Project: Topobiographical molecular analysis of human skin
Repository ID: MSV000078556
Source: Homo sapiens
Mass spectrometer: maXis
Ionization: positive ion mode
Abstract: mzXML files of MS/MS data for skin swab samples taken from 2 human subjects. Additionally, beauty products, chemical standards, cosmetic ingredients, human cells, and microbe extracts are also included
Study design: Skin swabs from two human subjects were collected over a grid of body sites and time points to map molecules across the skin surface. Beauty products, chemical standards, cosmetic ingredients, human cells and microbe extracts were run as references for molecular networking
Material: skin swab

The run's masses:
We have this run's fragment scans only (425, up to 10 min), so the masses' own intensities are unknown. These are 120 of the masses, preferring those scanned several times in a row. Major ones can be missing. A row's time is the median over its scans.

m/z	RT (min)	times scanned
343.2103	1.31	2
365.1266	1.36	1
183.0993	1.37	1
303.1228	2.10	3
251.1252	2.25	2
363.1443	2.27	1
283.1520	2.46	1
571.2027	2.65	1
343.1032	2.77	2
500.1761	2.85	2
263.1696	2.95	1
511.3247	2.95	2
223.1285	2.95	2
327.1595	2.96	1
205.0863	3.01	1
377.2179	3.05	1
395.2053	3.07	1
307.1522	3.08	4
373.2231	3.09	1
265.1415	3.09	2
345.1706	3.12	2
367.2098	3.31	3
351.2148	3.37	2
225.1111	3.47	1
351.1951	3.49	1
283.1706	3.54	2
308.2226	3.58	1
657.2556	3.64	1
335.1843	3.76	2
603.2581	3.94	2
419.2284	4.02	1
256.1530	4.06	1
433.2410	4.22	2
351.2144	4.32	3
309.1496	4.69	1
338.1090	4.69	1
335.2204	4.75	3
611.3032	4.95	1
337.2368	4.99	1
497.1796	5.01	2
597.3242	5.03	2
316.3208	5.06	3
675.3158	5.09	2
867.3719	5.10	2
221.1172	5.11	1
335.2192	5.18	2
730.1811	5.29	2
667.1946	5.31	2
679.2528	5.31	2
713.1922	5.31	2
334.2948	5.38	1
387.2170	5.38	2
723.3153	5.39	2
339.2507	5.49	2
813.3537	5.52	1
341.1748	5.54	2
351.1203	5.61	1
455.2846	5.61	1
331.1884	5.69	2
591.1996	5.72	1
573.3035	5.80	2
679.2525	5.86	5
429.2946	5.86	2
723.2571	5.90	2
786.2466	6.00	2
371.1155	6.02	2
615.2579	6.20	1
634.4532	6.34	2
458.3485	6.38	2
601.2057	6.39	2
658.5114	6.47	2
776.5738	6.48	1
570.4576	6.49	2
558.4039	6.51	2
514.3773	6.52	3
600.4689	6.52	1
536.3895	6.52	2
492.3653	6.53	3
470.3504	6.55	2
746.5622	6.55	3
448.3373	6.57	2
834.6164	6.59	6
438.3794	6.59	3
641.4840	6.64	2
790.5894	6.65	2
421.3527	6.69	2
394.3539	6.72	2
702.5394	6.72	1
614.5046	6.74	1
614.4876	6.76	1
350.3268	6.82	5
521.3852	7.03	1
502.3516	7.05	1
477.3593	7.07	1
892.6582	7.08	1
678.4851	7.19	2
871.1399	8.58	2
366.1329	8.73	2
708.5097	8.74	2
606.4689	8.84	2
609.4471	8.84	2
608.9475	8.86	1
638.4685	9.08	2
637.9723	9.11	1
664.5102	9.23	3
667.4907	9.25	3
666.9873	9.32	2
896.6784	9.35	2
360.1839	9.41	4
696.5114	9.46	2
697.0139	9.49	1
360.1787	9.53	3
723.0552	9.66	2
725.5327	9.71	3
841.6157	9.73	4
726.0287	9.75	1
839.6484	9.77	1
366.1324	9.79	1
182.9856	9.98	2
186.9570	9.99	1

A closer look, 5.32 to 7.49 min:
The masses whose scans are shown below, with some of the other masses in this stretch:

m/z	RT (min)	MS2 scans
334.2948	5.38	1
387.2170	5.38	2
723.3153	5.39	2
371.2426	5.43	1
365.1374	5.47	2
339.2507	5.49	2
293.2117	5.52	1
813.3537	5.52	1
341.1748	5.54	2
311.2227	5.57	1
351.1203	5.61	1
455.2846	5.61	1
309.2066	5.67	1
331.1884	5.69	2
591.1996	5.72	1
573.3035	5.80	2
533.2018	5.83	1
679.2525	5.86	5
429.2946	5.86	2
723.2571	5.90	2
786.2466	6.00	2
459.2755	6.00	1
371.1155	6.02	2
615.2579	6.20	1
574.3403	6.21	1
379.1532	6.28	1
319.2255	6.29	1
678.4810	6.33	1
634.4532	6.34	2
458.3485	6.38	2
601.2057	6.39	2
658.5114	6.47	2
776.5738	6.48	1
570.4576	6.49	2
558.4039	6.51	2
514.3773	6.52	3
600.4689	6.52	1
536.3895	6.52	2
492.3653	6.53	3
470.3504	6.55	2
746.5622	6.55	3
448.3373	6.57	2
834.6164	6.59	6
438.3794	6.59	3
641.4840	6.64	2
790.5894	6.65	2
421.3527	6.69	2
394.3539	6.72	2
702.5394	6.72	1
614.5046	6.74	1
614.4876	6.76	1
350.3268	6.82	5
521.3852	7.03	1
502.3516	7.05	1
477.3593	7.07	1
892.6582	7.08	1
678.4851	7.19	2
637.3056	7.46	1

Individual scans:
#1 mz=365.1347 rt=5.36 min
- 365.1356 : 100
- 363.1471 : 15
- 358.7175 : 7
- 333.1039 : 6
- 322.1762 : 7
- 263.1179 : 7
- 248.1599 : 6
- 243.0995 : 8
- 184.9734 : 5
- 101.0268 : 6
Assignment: Ion formula C20H22NaO5+; adduct and structure open. This ion alone may not settle the call.

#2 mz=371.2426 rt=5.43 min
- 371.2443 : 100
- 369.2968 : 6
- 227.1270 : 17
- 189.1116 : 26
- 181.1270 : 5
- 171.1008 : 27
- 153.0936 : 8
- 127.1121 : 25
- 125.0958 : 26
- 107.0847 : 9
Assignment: Tentative composition C20H35O6+.
Annotated peaks: 107.0847: C8H11+; 125.0958: C8H13O+; 127.1121: C8H15O+; 171.1008: C9H15O3+; 189.1116: C9H17O4+; 227.1270: C12H19O4+; 371.2443: C20H35O6+ (precursor)

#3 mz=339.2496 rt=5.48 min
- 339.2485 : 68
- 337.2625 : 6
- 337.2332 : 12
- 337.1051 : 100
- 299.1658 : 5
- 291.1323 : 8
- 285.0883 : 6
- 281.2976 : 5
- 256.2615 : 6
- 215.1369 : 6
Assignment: Tentative composition C18H36NaO4+. This scan alone may not settle the call.

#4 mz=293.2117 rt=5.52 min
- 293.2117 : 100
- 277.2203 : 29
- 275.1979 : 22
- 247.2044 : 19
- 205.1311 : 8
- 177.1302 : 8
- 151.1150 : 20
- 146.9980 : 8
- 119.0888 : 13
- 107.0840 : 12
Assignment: Tentative composition C18H29O3+.

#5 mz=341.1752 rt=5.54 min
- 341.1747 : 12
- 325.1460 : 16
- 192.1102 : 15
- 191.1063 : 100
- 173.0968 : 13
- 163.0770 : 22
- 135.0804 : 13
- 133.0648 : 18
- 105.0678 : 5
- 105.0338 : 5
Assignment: [M+H]+ of C21H24O4; a weak lead is Bisphenol A diglycidyl ether, CC(C)(c1ccc(OCC2CO2)cc1)c1ccc(OCC2CO2)cc1 or something close to it. This scan alone may not settle the call.
Annotated peaks: 105.0338: C7H5O+; 105.0678: C8H9+; 133.0648: C9H9O+; 135.0804: C9H11O+; 173.0968: C12H13O+; 191.1063: C12H15O2+; 341.1747: C21H25O4+ (precursor)
Structure candidates for C21H24O4 [M+H]+, most likely first: Bisphenol A diglycidyl ether, CC(C)(c1ccc(OCC2CO2)cc1)c1ccc(OCC2CO2)cc1 (0.31); CC(C)(c1ccc(OCC2CO2)cc1)c1ccc(OC2COC2)cc1 (0.03); CC(C)(c1ccc(OCC2CO2)cc1)c1ccc(OC2CCO2)cc1 (0.03); other (0.63)

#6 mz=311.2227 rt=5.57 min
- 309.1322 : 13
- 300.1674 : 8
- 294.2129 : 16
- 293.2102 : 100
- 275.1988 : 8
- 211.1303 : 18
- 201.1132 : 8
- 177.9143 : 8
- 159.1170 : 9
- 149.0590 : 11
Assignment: Likely formula C18H30O4 ([M+H]+, ion C18H31O4+).
Annotated peaks: 149.0590: C9H9O2+; 159.1170: C12H15+; 201.1132: C10H17O4+; 211.1303: C12H19O3+; 275.1988: C18H27O2+ (loss of 2 H2O); 293.2102: C18H29O3+ (loss of H2O)

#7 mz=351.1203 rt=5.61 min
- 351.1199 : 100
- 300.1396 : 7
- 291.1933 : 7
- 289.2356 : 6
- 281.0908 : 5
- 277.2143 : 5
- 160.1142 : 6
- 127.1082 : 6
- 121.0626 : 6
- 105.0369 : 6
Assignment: Ion formula C19H20NaO5+; adduct and structure open. This ion alone may not settle the call.

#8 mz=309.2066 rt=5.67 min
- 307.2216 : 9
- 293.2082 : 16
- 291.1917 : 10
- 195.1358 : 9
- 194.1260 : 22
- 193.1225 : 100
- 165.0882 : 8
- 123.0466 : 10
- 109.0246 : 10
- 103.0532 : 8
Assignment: Tentatively the lipid FA 18:4;O2 (C18H28O4, [M+H]+).
Annotated peaks: 103.0532: C8H7+; 165.0882: C10H13O2+; 193.1225: C12H17O2+; 195.1358: C12H19O2+; 291.1917: C18H27O3+ (loss of H2O)

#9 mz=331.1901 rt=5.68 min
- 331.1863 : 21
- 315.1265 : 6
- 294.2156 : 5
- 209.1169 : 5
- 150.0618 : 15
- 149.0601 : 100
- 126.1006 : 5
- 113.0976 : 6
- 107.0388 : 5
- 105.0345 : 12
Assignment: Elutes with scan 8, and the two masses fit one molecule, C18H28O4, as [M+H]+ there and [M+Na]+ here. The ion is then C18H28NaO4+.
Annotated peaks: 105.0345: C7H5O+; 149.0601: C9H9O2+; 209.1169: C12H17O3+; 331.1863: C18H28NaO4+ (precursor)
Structure candidates for C18H28O4 [M+Na]+, most likely first: 2-(2-heptoxyethoxy)ethyl benzoate, CCCCCCCOCCOCCOC(=O)c1ccccc1 (0.24); other (0.76)

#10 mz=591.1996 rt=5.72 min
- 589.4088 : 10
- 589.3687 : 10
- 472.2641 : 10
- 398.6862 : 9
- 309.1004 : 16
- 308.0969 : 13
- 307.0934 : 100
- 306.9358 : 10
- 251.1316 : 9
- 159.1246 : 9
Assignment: Ion formula C34H32NaO8+; adduct and structure open. This scan alone may not settle the call.

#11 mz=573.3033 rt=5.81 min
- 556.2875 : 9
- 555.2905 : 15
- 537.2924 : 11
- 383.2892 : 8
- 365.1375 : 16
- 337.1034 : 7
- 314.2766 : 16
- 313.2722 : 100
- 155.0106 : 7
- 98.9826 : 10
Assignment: Likely the lipid LPI 16:0 (C25H49O12P, [M+H]+).
Annotated peaks: 98.9826: H4O4P+; 313.2722: C19H37O3+; 383.2892: C19H44O5P+; 555.2905: C25H48O11P+ (loss of H2O)

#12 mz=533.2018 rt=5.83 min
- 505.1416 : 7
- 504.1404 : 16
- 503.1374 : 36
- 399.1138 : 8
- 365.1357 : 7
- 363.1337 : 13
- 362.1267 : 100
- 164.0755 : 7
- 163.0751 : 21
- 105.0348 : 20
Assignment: [M+H]+ of C26H25FN8O4; best candidate, uncertain: C#CCN(Cc1cc2c(=O)[nH]c(C)nc2cc1C)c1ccc(C(=O)NC(CCc2nn[nH]n2)C(=O)O)c(F)c1. This scan alone may not settle the call.
Structure candidates for C26H25FN8O4 [M+H]+, most likely first: C#CCN(Cc1cc2c(=O)[nH]c(C)nc2cc1C)c1ccc(C(=O)NC(CCc2nn[nH]n2)C(=O)O)c(F)c1 (0.52); other (0.48)

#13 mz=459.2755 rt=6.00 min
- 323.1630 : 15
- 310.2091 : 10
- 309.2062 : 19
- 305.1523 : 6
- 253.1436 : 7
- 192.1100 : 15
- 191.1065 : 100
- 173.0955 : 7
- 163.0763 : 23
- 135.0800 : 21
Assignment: Tentative composition C27H39O6+. This scan alone may not settle the call.
Annotated peaks: 135.0800: C9H11O+; 163.0763: C10H11O2+; 173.0955: C12H13O+; 191.1065: C12H15O2+; 253.1436: C14H21O4+; 309.2062: C18H29O4+
Structure candidates for C27H38O6 [M+H]+, most likely first: CCCCOCCOCC(O)COc1ccc(C(C)(C)c2ccc(OCC3CO3)cc2)cc1 (0.30); other (0.70)

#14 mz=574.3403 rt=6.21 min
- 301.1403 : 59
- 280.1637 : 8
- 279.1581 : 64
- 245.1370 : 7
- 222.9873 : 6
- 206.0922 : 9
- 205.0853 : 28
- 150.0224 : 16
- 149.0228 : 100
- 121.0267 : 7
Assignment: Tentative composition C32H48NO8+. This ion alone may not settle the call.
Annotated peaks: 121.0267: C7H5O2+; 149.0228: C8H5O3+; 205.0853: C12H13O3+; 245.1370: C12H21O5+; 279.1581: C16H23O4+; 301.1403: C18H21O4+

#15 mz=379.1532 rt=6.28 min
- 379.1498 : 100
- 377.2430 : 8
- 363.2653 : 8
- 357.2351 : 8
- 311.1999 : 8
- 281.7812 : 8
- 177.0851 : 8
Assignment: Tentative composition C21H24NaO5+. This ion alone may not settle the call.

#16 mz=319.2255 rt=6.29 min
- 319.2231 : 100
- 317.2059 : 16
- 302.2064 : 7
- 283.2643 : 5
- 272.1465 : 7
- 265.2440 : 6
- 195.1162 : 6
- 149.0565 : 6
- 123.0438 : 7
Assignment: Tentative composition C18H32NaO3+. This ion alone may not settle the call.

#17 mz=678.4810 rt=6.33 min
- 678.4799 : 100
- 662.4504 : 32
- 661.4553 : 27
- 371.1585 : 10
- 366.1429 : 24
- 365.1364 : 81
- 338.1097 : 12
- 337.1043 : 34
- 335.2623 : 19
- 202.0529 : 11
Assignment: Tentative composition C35H68NO11+. This scan alone may not settle the call.

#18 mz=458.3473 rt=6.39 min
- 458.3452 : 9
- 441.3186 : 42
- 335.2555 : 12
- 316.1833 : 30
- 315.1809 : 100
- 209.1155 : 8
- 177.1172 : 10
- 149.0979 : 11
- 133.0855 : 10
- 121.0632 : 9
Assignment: Likely formula C25H44O6 ([M+NH4]+, ion C25H48NO6+).
Annotated peaks: 121.0632: C8H9O+; 209.1155: C12H17O3+; 315.1809: C16H27O6+; 441.3186: C25H45O6+ (loss of NH3); 458.3452: C25H48NO6+ (precursor)
Structure candidates for C25H44O6 [M+NH4]+, most likely first: CCCCCCC(C)(C)c1ccc(OCCOCCOCCOCCOCCO)cc1 (0.42); CCCCCCCCCc1ccc(OCCOCCOCCOCCOCCO)cc1 (0.06); CCCCCC(C)(CC)c1ccc(OCCOCCOCCOCCOCCO)cc1 (0.04); other (0.48)

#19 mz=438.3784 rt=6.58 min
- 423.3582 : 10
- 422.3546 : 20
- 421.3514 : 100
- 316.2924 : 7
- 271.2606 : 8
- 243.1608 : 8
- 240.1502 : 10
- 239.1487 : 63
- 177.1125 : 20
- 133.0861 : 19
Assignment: Likely formula C23H48O6 ([M+NH4]+, ion C23H52NO6+). Likely class: Organooxygen compounds.
Annotated peaks: 239.1487: C10H23O6+; 421.3514: C23H49O6+ (loss of NH3)
Structure candidates for C23H48O6 [M+NH4]+, most likely first: 2-[2-[2-[2-(2-tridecoxyethoxy)ethoxy]ethoxy]ethoxy]ethanol, CCCCCCCCCCCCCOCCOCCOCCOCCOCCO (0.37); CCCCCCCCCCC(C)COCCOCCOCCOCCOCCO (in silico) (0.03); other (0.60)

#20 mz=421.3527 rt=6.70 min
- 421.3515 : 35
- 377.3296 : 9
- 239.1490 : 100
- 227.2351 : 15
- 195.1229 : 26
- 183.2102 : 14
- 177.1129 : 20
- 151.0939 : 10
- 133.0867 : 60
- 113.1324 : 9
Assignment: Likely formula C23H48O6 ([M+H]+, ion C23H49O6+).
Annotated peaks: 113.1324: C8H17+; 151.0939: C6H15O4+; 183.2102: C13H27+; 195.1229: C8H19O5+; 227.2351: C15H31O+; 239.1490: C10H23O6+; 421.3515: C23H49O6+ (precursor)
Structure candidates for C23H48O6 [M+H]+, most likely first: 2-[2-[2-[2-(2-tridecoxyethoxy)ethoxy]ethoxy]ethoxy]ethanol, CCCCCCCCCCCCCOCCOCCOCCOCCOCCO (0.16); CC(C)CCCCCCCCCCOCCOCCOCCOCCOCCO (0.04); other (0.80)

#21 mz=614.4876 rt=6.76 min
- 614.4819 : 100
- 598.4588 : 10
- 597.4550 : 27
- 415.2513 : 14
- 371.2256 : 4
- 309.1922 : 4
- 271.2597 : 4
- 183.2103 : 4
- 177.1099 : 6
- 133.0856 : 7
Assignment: Likely formula C31H64O10 ([M+NH4]+, ion C31H68NO10+). Likely class: Organooxygen compounds.
Annotated peaks: 133.0856: C6H13O3+; 177.1099: C8H17O4+; 183.2103: C13H27+; 271.2597: C17H35O2+; 371.2256: C16H35O9+; 415.2513: C18H39O10+; 597.4550: C31H65O10+ (loss of NH3); 614.4819: C31H68NO10+ (precursor)

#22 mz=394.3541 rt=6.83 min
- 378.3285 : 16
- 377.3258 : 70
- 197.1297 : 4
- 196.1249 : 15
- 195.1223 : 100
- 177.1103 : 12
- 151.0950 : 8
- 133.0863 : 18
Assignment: Likely formula C21H44O5 ([M+NH4]+, ion C21H48NO5+). Likely class: Organooxygen compounds.
Annotated peaks: 151.0950: C6H15O4+; 195.1223: C8H19O5+; 377.3258: C21H45O5+ (loss of NH3)
Structure candidates for C21H44O5 [M+NH4]+, most likely first: 2-[2-[2-(2-tridecoxyethoxy)ethoxy]ethoxy]ethanol, CCCCCCCCCCCCCOCCOCCOCCOCCO (0.25); 2-[2-[2-[2-(11-methyldodecoxy)ethoxy]ethoxy]ethoxy]ethanol, CC(C)CCCCCCCCCCOCCOCCOCCOCCO (0.03); other (0.72)

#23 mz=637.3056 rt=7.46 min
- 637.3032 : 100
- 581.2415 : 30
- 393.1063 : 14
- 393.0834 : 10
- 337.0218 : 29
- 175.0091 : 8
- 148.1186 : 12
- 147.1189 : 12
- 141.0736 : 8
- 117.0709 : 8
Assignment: Tentative composition C23H46N6NaO13+. This scan alone may not settle the call.
Annotated peaks: 117.0709: C9H9+; 581.2415: C19H38N6NaO13+ (loss of C4H8); 637.3032: C23H46N6NaO13+ (precursor)

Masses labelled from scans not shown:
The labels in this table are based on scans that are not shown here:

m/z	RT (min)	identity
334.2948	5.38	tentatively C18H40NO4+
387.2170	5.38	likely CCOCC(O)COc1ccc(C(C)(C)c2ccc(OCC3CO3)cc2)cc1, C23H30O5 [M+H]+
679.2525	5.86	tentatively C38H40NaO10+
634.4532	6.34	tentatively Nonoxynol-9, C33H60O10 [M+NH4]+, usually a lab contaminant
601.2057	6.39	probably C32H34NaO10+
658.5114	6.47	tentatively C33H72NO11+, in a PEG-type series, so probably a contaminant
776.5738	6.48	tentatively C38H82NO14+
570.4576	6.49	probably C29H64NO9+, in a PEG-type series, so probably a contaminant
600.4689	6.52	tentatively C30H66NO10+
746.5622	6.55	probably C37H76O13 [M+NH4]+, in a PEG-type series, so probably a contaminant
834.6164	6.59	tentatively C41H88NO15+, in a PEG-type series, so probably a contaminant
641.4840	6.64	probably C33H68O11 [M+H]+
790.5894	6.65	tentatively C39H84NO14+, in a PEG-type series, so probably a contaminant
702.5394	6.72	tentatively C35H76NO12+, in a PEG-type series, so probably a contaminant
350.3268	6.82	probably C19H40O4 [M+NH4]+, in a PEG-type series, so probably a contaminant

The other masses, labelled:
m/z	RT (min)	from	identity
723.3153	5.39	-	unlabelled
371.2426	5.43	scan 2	tentatively C20H35O6+
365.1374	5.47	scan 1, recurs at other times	probably C20H22NaO5+ (perhaps background, or a peak's tail)
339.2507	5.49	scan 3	tentatively C18H36NaO4+
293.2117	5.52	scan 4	tentatively C18H29O3+
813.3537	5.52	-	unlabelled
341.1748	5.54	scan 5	tentatively Bisphenol A diglycidyl ether or an isomer, C21H24O4 [M+H]+, usually a lab contaminant
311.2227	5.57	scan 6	probably C18H30O4 [M+H]+
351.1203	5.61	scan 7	probably C19H20NaO5+
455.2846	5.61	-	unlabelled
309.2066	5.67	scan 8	tentatively FA 18:4;O2, C18H28O4 [M+H]+
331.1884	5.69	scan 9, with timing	probably [M+Na]+ of the molecule that gives 309.2066 (tentatively FA 18:4;O2)
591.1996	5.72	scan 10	probably C34H32NaO8+
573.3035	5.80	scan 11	likely LPI 16:0, C25H49O12P [M+H]+
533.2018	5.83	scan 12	tentatively C#CCN(Cc1cc2c(=O)[nH]c(C)nc2cc1C)c1ccc(C(=O)NC(CCc2nn[nH]n2)C(=O)O)c(F)c1, C26H25FN8O4 [M+H]+
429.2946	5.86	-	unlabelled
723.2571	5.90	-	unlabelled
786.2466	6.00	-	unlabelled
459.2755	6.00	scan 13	tentatively C27H39O6+
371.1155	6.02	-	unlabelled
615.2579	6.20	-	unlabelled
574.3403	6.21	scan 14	tentatively C32H48NO8+
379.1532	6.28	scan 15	tentatively C21H24NaO5+
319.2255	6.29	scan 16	tentatively C18H32NaO3+
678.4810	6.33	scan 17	tentatively C35H68NO11+, in a PEG-type series, so probably a contaminant
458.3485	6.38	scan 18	probably C25H44O6 [M+NH4]+, in a PEG-type series, so probably a contaminant
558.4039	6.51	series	likely a PEG-type polymer or detergent, in a series with steps of C2H4O
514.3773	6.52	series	likely a PEG-type polymer or detergent, in a series with steps of C2H4O
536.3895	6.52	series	likely a PEG-type polymer or detergent, in a series with steps of C2H4O
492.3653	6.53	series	likely a PEG-type polymer or detergent, in a series with steps of C2H4O
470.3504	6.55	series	likely a PEG-type polymer or detergent, in a series with steps of C2H4O
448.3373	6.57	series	likely a PEG-type polymer or detergent, in a series with steps of C2H4O
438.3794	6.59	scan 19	probably C23H48O6 [M+NH4]+, in a PEG-type series, so probably a contaminant
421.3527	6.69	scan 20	probably C23H48O6 [M+H]+
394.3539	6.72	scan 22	probably C21H44O5 [M+NH4]+, in a PEG-type series, so probably a contaminant
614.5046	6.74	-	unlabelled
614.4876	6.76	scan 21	probably C31H64O10 [M+NH4]+, in a PEG-type series, so probably a contaminant
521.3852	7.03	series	likely a PEG-type polymer or detergent, in a series with steps of C2H4O
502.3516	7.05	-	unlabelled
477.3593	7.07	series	likely a PEG-type polymer or detergent, in a series with steps of C2H4O
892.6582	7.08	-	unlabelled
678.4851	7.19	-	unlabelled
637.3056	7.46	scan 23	tentatively C23H46N6NaO13+

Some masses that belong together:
- At 5.67 min, 2 masses probably come from one molecule, tentatively FA 18:4;O2 (C18H28O4): 309.2066 [M+H]+ and 331.1884 [M+Na]+.